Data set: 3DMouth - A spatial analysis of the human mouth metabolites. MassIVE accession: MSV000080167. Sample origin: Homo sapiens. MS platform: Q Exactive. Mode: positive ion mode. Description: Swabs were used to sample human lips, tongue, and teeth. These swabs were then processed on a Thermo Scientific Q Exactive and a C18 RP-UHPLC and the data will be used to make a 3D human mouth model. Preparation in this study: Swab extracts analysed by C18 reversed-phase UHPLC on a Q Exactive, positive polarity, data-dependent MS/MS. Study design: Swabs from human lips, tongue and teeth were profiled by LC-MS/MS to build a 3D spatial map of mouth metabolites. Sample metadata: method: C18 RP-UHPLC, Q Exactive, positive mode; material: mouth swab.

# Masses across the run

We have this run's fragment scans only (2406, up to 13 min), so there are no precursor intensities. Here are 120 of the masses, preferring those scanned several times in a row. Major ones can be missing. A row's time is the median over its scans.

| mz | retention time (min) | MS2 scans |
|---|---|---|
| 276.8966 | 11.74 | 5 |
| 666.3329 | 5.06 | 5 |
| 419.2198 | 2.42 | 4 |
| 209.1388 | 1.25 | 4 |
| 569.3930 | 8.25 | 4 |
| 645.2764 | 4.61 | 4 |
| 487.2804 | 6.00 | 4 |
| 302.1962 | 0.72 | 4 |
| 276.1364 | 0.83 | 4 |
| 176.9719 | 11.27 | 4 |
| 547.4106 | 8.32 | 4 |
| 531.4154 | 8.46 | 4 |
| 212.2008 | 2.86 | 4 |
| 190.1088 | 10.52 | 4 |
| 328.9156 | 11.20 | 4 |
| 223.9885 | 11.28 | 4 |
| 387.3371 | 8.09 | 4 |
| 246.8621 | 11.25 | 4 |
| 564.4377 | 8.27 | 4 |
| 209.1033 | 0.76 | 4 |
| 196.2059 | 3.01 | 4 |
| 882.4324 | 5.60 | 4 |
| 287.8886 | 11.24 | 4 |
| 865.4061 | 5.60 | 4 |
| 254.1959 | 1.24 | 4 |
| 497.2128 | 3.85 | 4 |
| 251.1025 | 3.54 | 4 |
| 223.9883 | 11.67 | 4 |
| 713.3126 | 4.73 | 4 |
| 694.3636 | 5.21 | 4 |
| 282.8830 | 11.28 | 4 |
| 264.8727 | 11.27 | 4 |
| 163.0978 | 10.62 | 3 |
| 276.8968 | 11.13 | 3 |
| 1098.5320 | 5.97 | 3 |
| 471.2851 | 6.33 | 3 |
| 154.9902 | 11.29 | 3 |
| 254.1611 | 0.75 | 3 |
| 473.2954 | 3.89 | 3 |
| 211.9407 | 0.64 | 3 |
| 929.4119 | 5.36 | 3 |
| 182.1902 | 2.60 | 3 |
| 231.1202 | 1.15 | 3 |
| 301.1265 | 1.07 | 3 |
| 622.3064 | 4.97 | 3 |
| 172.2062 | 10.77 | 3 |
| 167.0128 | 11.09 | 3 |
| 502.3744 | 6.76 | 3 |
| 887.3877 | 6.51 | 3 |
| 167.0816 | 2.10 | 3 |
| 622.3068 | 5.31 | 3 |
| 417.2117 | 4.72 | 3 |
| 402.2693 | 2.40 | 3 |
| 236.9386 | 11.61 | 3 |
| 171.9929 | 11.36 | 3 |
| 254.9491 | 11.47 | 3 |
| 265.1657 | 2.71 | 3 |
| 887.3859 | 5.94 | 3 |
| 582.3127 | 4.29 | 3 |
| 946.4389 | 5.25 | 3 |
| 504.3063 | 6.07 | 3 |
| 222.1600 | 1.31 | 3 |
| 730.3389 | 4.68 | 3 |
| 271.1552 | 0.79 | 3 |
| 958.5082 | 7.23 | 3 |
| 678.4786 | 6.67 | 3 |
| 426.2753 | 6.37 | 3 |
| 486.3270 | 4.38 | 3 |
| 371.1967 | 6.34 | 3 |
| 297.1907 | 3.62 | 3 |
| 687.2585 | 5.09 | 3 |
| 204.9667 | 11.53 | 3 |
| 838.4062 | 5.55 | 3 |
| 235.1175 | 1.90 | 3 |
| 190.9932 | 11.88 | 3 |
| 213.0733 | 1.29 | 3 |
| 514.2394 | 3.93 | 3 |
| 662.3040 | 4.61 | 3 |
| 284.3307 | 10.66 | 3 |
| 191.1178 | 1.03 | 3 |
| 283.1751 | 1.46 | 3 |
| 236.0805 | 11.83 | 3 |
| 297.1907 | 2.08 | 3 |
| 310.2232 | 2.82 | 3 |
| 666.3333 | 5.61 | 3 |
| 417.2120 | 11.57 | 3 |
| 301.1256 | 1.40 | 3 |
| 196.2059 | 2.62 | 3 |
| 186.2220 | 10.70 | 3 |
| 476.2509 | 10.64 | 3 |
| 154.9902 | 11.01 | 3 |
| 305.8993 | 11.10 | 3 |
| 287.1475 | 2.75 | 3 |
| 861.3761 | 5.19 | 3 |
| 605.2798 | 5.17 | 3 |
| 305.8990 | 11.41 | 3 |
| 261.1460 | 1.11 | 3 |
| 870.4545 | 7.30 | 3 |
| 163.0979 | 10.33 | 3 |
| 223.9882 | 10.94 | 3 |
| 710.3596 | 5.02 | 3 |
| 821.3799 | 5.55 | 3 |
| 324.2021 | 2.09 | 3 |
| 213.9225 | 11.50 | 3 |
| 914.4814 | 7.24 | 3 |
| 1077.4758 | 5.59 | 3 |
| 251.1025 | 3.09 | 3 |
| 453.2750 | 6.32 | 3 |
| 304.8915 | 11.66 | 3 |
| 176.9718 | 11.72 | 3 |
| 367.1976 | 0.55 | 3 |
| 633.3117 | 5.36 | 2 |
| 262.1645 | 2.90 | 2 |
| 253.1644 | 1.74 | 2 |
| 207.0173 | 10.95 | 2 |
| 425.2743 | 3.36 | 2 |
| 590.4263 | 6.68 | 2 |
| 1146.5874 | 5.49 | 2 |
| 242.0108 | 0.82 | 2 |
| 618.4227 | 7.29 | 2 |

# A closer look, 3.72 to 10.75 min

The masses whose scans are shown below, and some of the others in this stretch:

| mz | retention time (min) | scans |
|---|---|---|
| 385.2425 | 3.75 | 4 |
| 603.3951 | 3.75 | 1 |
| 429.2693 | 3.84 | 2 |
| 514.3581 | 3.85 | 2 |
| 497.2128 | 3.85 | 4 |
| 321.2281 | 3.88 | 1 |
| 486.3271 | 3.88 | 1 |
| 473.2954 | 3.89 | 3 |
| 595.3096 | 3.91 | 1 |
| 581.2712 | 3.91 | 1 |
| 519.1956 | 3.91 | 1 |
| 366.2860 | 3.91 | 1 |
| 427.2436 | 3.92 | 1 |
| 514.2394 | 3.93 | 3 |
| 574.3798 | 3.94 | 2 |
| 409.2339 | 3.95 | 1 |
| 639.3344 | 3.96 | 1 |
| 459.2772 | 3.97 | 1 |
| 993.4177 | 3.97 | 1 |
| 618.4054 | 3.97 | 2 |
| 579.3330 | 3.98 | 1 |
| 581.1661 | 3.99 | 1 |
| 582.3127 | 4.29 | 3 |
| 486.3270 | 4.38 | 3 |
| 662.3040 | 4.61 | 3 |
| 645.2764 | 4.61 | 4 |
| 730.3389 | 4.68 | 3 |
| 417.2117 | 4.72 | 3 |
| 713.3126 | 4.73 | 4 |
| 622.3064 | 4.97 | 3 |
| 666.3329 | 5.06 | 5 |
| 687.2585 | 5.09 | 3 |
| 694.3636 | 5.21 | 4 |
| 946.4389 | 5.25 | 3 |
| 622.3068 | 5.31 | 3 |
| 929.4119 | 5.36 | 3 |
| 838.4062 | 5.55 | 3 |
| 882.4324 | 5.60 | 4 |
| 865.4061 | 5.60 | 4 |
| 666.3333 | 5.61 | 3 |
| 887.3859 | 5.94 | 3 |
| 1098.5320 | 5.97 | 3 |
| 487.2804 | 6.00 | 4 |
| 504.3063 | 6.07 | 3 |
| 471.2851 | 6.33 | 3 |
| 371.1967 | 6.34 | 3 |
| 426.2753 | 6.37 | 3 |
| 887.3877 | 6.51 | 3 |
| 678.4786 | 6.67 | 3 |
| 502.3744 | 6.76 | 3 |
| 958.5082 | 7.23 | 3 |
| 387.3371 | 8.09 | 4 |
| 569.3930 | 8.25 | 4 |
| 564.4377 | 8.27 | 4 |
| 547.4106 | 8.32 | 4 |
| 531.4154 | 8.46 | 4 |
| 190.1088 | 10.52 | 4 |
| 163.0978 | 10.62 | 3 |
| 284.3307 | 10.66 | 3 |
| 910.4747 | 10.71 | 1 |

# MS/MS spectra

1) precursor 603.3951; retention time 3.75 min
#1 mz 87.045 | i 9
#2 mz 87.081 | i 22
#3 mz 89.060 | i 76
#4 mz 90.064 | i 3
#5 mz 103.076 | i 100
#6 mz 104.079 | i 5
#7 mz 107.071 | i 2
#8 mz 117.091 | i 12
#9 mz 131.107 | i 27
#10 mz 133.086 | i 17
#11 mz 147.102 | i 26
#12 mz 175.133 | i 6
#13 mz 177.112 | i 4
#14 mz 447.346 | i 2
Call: Ion formula probably C28H59O13+. Estimated probability 0.79.
Fragment ions:
- 177.112 = C8H17O4+
- 175.133 = C9H19O3+
- 147.102 = C7H15O3+
- 131.107 = C7H15O2+
- 117.091 = C6H13O2+
- 103.076 = C5H11O2+
- 89.060 = C4H9O2+
- 87.081 = C5H11O+
- 87.045 = C4H7O2+

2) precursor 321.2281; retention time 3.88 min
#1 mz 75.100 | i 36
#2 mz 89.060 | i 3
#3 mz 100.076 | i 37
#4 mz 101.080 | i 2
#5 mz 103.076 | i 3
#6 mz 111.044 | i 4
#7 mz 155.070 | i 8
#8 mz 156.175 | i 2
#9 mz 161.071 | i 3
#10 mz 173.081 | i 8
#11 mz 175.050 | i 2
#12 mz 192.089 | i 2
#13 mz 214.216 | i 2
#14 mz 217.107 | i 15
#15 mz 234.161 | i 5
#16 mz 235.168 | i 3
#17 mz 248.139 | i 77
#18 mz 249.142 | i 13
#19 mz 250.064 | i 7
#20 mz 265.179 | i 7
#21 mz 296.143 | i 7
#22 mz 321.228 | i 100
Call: [M+H]+ of C17H28N4O2; a weak lead is CCN(CC)C(=O)Nc1ccc(C)c(NC(=O)N(CC)CC)c1 or something close to it. Estimated probability 0.50.
Possible structures for C17H28N4O2 [M+H]+ (probability):
- CCN(CC)C(=O)Nc1ccc(C)c(NC(=O)N(CC)CC)c1 (0.31)
- CCN(CC)C(=O)Nc1cccc(NC(=O)N(CC)CC)c1C (0.04)
- other (0.65)
Fragment ions:
- 321.228 = precursor
- 248.139 = C13H18N3O2+ loss of C4H11N
- 234.161 = C13H20N3O+ loss of C4H9NO
- 111.044 = C6H7O2+
- 103.076 = C5H11O2+
- 100.076 = C5H10NO+

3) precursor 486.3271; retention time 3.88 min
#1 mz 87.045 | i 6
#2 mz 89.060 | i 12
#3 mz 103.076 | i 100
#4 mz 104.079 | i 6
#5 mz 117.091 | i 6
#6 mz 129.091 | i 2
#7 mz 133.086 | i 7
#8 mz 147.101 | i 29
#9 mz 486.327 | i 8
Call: Tentatively C=CCOCCOCCOCCOCCOCCOCCOCCOCCOCCOC (C22H44O10, [M+NH4]+). Estimated probability 0.59.
Possible structures for C22H44O10 [M+NH4]+ (probability):
- C=CCOCCOCCOCCOCCOCCOCCOCCOCCOCCOC (0.59)
- other (0.41)
Fragment ions:
- 486.327 = precursor
- 147.101 = C7H15O3+
- 117.091 = C6H13O2+
- 103.076 = C5H11O2+
- 89.060 = C4H9O2+
- 87.045 = C4H7O2+

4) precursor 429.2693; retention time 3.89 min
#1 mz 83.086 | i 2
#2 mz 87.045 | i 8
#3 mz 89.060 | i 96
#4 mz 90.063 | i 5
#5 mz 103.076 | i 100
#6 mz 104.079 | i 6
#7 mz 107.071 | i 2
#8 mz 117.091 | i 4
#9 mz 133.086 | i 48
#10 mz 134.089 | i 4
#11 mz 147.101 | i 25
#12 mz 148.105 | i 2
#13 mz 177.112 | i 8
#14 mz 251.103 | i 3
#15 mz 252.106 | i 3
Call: Likely nonaethylene glycol monomethyl ether, COCCOCCOCCOCCOCCOCCOCCOCCOCCO (C19H40O10, [M+H]+). Estimated probability 0.76.
Possible structures for C19H40O10 [M+H]+ (probability):
- nonaethylene glycol monomethyl ether, COCCOCCOCCOCCOCCOCCOCCOCCOCCO (0.76)
- other (0.24)
Fragment ions:
- 177.112 = C8H17O4+
- 147.101 = C7H15O3+ from *CCOCCOCCOC
- 117.091 = C6H13O2+
- 103.076 = C5H11O2+ from *CCOCCOC
- 89.060 = C4H9O2+
- 87.045 = C4H7O2+

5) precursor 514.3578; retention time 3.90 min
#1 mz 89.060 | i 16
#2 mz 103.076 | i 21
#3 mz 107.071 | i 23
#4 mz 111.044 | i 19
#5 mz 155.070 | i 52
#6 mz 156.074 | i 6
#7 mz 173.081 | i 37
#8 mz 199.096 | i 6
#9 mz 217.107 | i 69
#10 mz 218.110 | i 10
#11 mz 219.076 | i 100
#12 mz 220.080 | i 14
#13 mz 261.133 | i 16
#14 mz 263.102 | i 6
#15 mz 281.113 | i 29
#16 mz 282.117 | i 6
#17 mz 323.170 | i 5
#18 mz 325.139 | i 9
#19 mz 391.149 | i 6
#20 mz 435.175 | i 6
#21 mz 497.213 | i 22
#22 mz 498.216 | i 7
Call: Ion formula probably C24H52NO10+. This ion alone may not settle the call. Estimated probability 0.51.
Fragment ions:
- 261.133 = C12H21O6+
- 217.107 = C10H17O5+
- 199.096 = C10H15O4+
- 173.081 = C8H13O4+
- 111.044 = C6H7O2+
- 107.071 = C4H11O3+
- 103.076 = C5H11O2+
- 89.060 = C4H9O2+

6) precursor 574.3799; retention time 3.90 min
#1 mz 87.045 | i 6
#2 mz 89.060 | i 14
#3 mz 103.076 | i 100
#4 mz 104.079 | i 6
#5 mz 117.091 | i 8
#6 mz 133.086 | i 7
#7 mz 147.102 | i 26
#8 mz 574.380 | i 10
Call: Tentatively C=CCOCCOCCOCCOCCOCCOCCOCCOCCOCCOCCOCCOC (C26H52O12, [M+NH4]+). Estimated probability 0.50. Likely class: Organooxygen compounds.
Possible structures for C26H52O12 [M+NH4]+ (probability):
- C=CCOCCOCCOCCOCCOCCOCCOCCOCCOCCOCCOCCOC (0.50)
- COCCOCCOCCOCCOCCOCCOCCOCCOCCOCCOC1CCCCO1 (0.06)
- COCCOCCOCCOCCOCCOCCOCCOCCOCCOCCC(=O)OC(C)(C)C (0.05)
- other (0.39)
Fragment ions:
- 574.380 = precursor
- 147.102 = C7H15O3+
- 117.091 = C6H13O2+
- 103.076 = C5H11O2+
- 89.060 = C4H9O2+
- 87.045 = C4H7O2+

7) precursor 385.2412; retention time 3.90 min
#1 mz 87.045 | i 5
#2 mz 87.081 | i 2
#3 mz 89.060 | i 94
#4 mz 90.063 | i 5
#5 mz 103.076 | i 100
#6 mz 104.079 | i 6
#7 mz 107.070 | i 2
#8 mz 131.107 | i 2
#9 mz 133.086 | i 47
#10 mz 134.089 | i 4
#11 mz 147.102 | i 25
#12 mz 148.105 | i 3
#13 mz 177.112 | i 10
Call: Tentatively COCCOCCOCCOCCOCCOCCOCCOCCO (C17H36O9, [M+H]+). Estimated probability 0.53.
Possible structures for C17H36O9 [M+H]+ (probability):
- COCCOCCOCCOCCOCCOCCOCCOCCO (0.53)
- other (0.47)
Fragment ions:
- 177.112 = C8H17O4+
- 147.102 = C7H15O3+
- 103.076 = C5H11O2+
- 89.060 = C4H9O2+
- 87.045 = C4H7O2+

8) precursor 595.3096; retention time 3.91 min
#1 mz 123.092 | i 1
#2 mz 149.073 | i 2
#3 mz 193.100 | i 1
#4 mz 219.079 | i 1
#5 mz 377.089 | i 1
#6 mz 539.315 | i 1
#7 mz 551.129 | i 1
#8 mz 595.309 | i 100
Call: Elutes with scan 6, and the two masses fit one molecule, C26H52O12, as [M+NH4]+ there and [M+K]+ here. So this ion is probably C26H52KO12+.

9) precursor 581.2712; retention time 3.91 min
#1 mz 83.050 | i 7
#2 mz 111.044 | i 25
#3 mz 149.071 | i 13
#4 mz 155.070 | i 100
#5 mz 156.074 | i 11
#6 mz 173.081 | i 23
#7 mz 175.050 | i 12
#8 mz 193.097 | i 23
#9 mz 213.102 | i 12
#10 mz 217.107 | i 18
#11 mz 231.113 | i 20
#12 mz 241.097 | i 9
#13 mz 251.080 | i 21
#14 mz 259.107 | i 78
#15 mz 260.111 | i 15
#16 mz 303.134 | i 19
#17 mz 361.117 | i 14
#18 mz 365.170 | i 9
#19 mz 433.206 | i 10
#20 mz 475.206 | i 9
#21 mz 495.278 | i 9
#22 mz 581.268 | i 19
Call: No confident formula. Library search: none.

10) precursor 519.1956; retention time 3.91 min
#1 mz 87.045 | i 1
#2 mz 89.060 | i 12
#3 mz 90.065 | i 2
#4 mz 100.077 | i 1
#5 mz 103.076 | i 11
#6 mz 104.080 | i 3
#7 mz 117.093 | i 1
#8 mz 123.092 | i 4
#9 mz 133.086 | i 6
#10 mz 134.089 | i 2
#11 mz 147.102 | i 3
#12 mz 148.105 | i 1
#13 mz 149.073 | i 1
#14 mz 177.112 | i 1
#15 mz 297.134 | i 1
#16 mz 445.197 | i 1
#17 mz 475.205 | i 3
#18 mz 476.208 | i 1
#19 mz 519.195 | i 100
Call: Neutral losses: CO2 to 475.205. Small ions: 123.092 C7H11N2+, 100.077 C5H10NO+, 89.060 C4H9O2+, 87.045 C4H7O2+. No confident formula. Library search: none.

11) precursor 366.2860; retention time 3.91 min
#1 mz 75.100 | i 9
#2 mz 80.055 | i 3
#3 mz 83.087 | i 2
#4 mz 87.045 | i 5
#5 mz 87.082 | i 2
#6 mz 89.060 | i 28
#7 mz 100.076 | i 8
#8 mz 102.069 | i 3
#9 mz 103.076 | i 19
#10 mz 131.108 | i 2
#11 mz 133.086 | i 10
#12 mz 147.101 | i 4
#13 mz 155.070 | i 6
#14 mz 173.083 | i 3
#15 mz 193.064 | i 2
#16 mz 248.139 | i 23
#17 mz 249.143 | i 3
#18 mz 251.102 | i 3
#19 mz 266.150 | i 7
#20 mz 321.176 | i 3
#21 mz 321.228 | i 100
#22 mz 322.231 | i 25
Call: Neutral losses: C2H7N to 321.228. Small ions: 89.060 C4H9O2+. Ranked ion formulas (unconfirmed): C18H40NO6+, score 0.35. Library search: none.

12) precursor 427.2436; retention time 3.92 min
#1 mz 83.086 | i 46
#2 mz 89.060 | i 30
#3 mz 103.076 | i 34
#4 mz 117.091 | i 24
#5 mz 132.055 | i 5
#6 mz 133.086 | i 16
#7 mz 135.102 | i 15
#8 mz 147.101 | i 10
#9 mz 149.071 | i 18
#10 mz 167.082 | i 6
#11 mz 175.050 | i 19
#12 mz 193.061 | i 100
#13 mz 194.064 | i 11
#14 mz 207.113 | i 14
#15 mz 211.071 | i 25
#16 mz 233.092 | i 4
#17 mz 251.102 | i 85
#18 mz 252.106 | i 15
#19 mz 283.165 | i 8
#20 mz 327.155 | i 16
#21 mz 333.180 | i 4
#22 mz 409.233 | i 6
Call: Ion formula probably C21H35N2O7+. Estimated probability 0.81.
Fragment ions:
- 409.233 = C21H33N2O6+ loss of H2O
- 327.155 = C15H23N2O6+
- 283.165 = C14H23N2O4+
- 251.102 = C12H15N2O4+
- 233.092 = C12H13N2O3+
- 211.071 = C9H11N2O4+
- 207.113 = C11H15N2O2+
- 193.061 = C9H9N2O3+
- 175.050 = C9H7N2O2+
- 167.082 = C8H11N2O2+
- 149.071 = C8H9N2O+
- 147.101 = C7H15O3+
- 135.102 = C6H15O3+
- 117.091 = C6H13O2+
- 103.076 = C5H11O2+
- 89.060 = C4H9O2+
- 83.086 = C6H11+

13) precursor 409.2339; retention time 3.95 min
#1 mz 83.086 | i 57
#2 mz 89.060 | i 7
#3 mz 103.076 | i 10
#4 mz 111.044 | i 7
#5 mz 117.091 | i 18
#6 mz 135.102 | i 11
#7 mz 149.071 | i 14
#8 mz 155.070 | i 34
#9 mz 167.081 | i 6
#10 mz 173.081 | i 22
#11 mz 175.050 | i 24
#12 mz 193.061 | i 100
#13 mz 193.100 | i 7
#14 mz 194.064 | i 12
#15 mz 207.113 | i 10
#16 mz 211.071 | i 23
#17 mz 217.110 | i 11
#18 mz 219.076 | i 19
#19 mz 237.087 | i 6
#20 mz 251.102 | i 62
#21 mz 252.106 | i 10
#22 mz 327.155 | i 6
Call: Ion formula probably C21H33N2O6+. Estimated probability 0.52.
Fragment ions:
- 327.155 = C15H23N2O6+ loss of C6H10
- 251.102 = C12H15N2O4+
- 237.087 = C11H13N2O4+
- 219.076 = C11H11N2O3+
- 217.110 = C13H15NO2+•
- 211.071 = C9H11N2O4+
- 207.113 = C11H15N2O2+
- 193.061 = C9H9N2O3+
- 175.050 = C9H7N2O2+
- 173.081 = C8H13O4+
- 167.081 = C8H11N2O2+
- 149.071 = C8H9N2O+
- 135.102 = C6H15O3+
- 117.091 = C6H13O2+
- 111.044 = C6H7O2+
- 103.076 = C5H11O2+
- 83.086 = C6H11+

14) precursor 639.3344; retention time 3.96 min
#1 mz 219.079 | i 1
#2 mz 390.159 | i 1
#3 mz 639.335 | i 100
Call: Tentatively C=CCOCCOCCOCCOCCOCCOCCOCCOCCOCCOCCOCCOCCOC (C28H56O13, [M+K]+). This ion alone may not settle the call. Estimated probability 0.52.
Fragment ions:
- 639.335 = precursor
- 219.079 = C11H16KO2+

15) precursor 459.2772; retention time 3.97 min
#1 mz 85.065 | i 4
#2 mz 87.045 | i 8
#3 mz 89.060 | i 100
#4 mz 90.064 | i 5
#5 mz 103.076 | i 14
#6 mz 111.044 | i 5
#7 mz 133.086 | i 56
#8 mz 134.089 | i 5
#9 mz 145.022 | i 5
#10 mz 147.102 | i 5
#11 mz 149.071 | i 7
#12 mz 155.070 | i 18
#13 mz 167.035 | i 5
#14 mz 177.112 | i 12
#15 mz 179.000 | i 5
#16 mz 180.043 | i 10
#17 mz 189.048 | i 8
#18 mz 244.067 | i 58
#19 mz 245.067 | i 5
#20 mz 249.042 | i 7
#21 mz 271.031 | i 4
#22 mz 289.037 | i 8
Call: Likely decaethylene glycol, OCCOCCOCCOCCOCCOCCOCCOCCOCCOCCO or a close isomer (C20H42O11, [M+H]+). Estimated probability 0.72.
Possible structures for C20H42O11 [M+H]+ (probability):
- decaethylene glycol, OCCOCCOCCOCCOCCOCCOCCOCCOCCOCCO (0.22)
- other (0.78)
Fragment ions:
- 180.043 = C9H8O4+•
- 177.112 = C8H17O4+
- 167.035 = C8H7O4+
- 147.102 = C7H15O3+
- 111.044 = C6H7O2+
- 103.076 = C5H11O2+
- 89.060 = C4H9O2+
- 87.045 = C4H7O2+
- 85.065 = C5H9O+

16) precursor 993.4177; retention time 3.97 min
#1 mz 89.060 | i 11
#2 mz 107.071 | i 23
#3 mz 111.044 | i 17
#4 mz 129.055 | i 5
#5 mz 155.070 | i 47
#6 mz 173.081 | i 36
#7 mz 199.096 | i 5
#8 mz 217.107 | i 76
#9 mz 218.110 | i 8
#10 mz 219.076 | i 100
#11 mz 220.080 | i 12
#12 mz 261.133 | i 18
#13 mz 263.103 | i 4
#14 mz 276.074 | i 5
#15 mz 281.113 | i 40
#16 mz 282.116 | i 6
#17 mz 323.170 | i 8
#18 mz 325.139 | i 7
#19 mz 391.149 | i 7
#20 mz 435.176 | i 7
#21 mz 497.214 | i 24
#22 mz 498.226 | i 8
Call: Small ions: 107.071 C4H11O3+, 89.060 C4H9O2+. No confident formula. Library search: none.

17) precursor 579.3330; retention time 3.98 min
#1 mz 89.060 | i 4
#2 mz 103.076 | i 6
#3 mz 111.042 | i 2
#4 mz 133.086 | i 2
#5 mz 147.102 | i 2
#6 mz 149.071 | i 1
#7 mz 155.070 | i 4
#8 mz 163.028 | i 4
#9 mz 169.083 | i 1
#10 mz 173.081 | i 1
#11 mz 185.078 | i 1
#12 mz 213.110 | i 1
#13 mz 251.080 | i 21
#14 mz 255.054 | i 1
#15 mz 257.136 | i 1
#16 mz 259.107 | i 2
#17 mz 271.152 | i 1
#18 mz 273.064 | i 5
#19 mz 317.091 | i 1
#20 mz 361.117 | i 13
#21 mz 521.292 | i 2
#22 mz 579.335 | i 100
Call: Appears at about the same time as scan 6, and the two masses fit one molecule, C26H52O12, as [M+NH4]+ there and [M+Na]+ here. The ion is then C26H52NaO12+.

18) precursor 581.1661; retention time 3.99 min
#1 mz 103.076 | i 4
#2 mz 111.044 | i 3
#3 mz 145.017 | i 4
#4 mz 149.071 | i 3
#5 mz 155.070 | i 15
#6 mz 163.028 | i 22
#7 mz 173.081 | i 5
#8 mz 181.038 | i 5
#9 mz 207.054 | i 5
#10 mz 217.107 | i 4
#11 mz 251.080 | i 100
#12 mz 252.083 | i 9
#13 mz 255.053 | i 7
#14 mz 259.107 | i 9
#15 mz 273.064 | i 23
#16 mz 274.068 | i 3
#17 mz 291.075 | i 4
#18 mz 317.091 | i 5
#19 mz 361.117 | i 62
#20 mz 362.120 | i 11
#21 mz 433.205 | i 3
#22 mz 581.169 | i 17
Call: Ion formula probably C21H34NaO17+. The call may need more than this one scan.

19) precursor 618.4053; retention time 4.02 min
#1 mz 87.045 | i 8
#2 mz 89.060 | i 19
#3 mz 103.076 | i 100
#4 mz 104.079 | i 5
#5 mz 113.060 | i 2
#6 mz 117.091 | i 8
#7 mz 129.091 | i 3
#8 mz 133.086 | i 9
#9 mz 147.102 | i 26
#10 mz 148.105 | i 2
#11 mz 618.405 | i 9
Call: Appears at about the same time as scan 14, and together they fit one molecule, C28H56O13, as [M+K]+ there and [M+NH4]+ here. Tentatively C=CCOCCOCCOCCOCCOCCOCCOCCOCCOCCOCCOCCOCCOC (C28H56O13, [M+NH4]+). Estimated probability 0.57.
Possible structures for C28H56O13 [M+NH4]+ (probability):
- C=CCOCCOCCOCCOCCOCCOCCOCCOCCOCCOCCOCCOCCOC (0.57)
- COCCOCCOCCOCCOCCOCCOCCOCCOCCOCCOCCOC1CCCCO1 (0.05)
- C=COCCCOCCOCCOCCOCCOCCOCCOCCOCCOCCOCCOCCOC (0.03)
- other (0.35)
Fragment ions:
- 618.405 = precursor
- 147.102 = C7H15O3+
- 117.091 = C6H13O2+
- 103.076 = C5H11O2+
- 89.060 = C4H9O2+
- 87.045 = C4H7O2+

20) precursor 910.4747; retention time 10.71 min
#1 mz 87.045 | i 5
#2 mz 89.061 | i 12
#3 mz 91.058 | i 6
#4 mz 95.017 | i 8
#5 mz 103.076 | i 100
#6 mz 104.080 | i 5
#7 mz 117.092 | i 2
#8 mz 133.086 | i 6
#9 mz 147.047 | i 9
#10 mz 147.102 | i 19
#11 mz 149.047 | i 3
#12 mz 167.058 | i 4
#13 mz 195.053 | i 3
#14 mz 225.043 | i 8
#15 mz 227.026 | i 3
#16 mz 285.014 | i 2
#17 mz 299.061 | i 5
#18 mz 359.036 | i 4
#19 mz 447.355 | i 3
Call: Small ions: 89.061 C4H9O2+, 87.045 C4H7O2+. No confident formula. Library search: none.

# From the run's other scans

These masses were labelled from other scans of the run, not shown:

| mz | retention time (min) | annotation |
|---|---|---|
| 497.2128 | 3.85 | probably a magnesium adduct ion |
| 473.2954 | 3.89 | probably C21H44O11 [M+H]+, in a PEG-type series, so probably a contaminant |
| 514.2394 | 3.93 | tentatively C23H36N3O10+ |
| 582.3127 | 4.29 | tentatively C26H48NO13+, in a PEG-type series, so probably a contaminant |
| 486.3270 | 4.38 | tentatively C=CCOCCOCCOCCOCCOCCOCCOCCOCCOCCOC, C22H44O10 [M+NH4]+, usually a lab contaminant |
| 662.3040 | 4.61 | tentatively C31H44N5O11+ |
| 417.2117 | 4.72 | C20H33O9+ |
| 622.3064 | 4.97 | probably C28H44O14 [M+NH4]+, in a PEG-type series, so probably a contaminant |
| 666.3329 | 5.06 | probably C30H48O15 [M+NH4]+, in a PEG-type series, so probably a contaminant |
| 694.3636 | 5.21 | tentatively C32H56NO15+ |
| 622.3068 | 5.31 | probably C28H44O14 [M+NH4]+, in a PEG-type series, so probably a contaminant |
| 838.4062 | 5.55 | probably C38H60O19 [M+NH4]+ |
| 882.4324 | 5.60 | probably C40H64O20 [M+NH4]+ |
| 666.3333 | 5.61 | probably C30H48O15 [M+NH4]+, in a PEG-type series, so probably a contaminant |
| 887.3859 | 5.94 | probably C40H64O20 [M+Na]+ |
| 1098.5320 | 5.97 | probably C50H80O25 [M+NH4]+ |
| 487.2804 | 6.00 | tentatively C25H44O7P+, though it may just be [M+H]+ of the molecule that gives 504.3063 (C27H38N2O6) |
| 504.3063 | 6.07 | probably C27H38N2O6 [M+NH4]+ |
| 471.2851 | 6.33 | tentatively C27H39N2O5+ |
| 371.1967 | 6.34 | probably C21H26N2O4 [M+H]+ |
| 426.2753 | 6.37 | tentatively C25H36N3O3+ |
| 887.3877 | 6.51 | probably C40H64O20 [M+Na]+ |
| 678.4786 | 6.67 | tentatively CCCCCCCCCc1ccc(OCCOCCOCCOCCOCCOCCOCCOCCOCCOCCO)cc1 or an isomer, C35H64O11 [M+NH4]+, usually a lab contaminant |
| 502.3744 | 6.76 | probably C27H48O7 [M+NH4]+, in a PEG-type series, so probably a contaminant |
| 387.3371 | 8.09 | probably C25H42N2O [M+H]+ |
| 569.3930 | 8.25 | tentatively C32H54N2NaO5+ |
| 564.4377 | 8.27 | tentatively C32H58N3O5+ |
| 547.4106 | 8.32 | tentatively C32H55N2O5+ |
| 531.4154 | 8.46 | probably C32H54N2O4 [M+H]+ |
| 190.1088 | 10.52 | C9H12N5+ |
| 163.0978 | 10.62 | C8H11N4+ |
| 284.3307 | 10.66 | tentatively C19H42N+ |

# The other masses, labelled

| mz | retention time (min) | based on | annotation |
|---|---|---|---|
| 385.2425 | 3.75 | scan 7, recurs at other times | tentatively COCCOCCOCCOCCOCCOCCOCCOCCO, C17H36O9 [M+H]+, usually a lab contaminant (perhaps background, or a peak's tail) |
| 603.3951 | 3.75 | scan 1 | tentatively C28H59O13+ |
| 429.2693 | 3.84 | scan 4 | likely nonaethylene glycol monomethyl ether, C19H40O10 [M+H]+, usually a lab contaminant |
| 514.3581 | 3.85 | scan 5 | tentatively C24H52NO10+, in a PEG-type series, so probably a contaminant |
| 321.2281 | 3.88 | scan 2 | tentatively CCN(CC)C(=O)Nc1ccc(C)c(NC(=O)N(CC)CC)c1 or an isomer, C17H28N4O2 [M+H]+ |
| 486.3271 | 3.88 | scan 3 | tentatively C=CCOCCOCCOCCOCCOCCOCCOCCOCCOCCOC, C22H44O10 [M+NH4]+, usually a lab contaminant |
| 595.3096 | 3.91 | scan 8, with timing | probably [M+K]+ of the molecule that gives 574.3798 (tentatively C=CCOCCOCCOCCOCCOCCOCCOCCOCCOCCOCCOCCOC), usually a lab contaminant |
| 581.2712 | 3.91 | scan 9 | unknown |
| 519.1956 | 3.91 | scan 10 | unknown |
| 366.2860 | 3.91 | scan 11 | unknown |
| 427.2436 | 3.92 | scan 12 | tentatively C21H35N2O7+ |
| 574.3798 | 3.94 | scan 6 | tentatively C=CCOCCOCCOCCOCCOCCOCCOCCOCCOCCOCCOCCOC, C26H52O12 [M+NH4]+, usually a lab contaminant |
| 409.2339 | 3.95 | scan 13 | tentatively C21H33N2O6+ |
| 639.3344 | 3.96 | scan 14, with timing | probably [M+K]+ of the molecule that gives 618.4054 (tentatively C=CCOCCOCCOCCOCCOCCOCCOCCOCCOCCOCCOCCOCCOC), usually a lab contaminant |
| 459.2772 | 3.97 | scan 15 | likely decaethylene glycol or an isomer, C20H42O11 [M+H]+, usually a lab contaminant |
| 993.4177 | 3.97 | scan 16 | unknown |
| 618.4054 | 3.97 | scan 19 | tentatively C=CCOCCOCCOCCOCCOCCOCCOCCOCCOCCOCCOCCOCCOC, C28H56O13 [M+NH4]+, usually a lab contaminant |
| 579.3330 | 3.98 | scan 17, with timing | probably [M+Na]+ of the molecule that gives 574.3798 (tentatively C=CCOCCOCCOCCOCCOCCOCCOCCOCCOCCOCCOCCOC), usually a lab contaminant |
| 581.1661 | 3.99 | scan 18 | tentatively C21H34NaO17+ |
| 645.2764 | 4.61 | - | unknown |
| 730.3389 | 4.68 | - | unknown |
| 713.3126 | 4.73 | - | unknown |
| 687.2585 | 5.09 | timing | probably [M+K]+ of the molecule that gives 666.3329 (C30H48O15), in a PEG-type series, so probably a contaminant |
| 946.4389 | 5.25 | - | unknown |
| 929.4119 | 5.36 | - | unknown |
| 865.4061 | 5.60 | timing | probably [M+H]+ of the molecule that gives 882.4324 (C40H64O20) |
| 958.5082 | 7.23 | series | probably an ethoxylated polymer, in a series 44.026 Da apart in neutral mass |
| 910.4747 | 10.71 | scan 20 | unknown |

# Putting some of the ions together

- At 3.94 min, 3 masses probably come from one molecule, tentatively C=CCOCCOCCOCCOCCOCCOCCOCCOCCOCCOCCOCCOC (C26H52O12), usually a lab contaminant: 574.3798 [M+NH4]+, 579.3330 [M+Na]+ and 595.3096 [M+K]+.
- At 3.97 min, 2 masses probably come from one molecule, tentatively C=CCOCCOCCOCCOCCOCCOCCOCCOCCOCCOCCOCCOCCOC (C28H56O13), usually a lab contaminant: 618.4054 [M+NH4]+ and 639.3344 [M+K]+.
- At 5.06 min, 2 masses probably come from one molecule, C30H48O15, in a PEG-type series, so probably a contaminant: 666.3329 [M+NH4]+ and 687.2585 [M+K]+.
- At 5.60 min, 2 masses probably come from one molecule, C40H64O20: 882.4324 [M+NH4]+ and 865.4061 [M+H]+.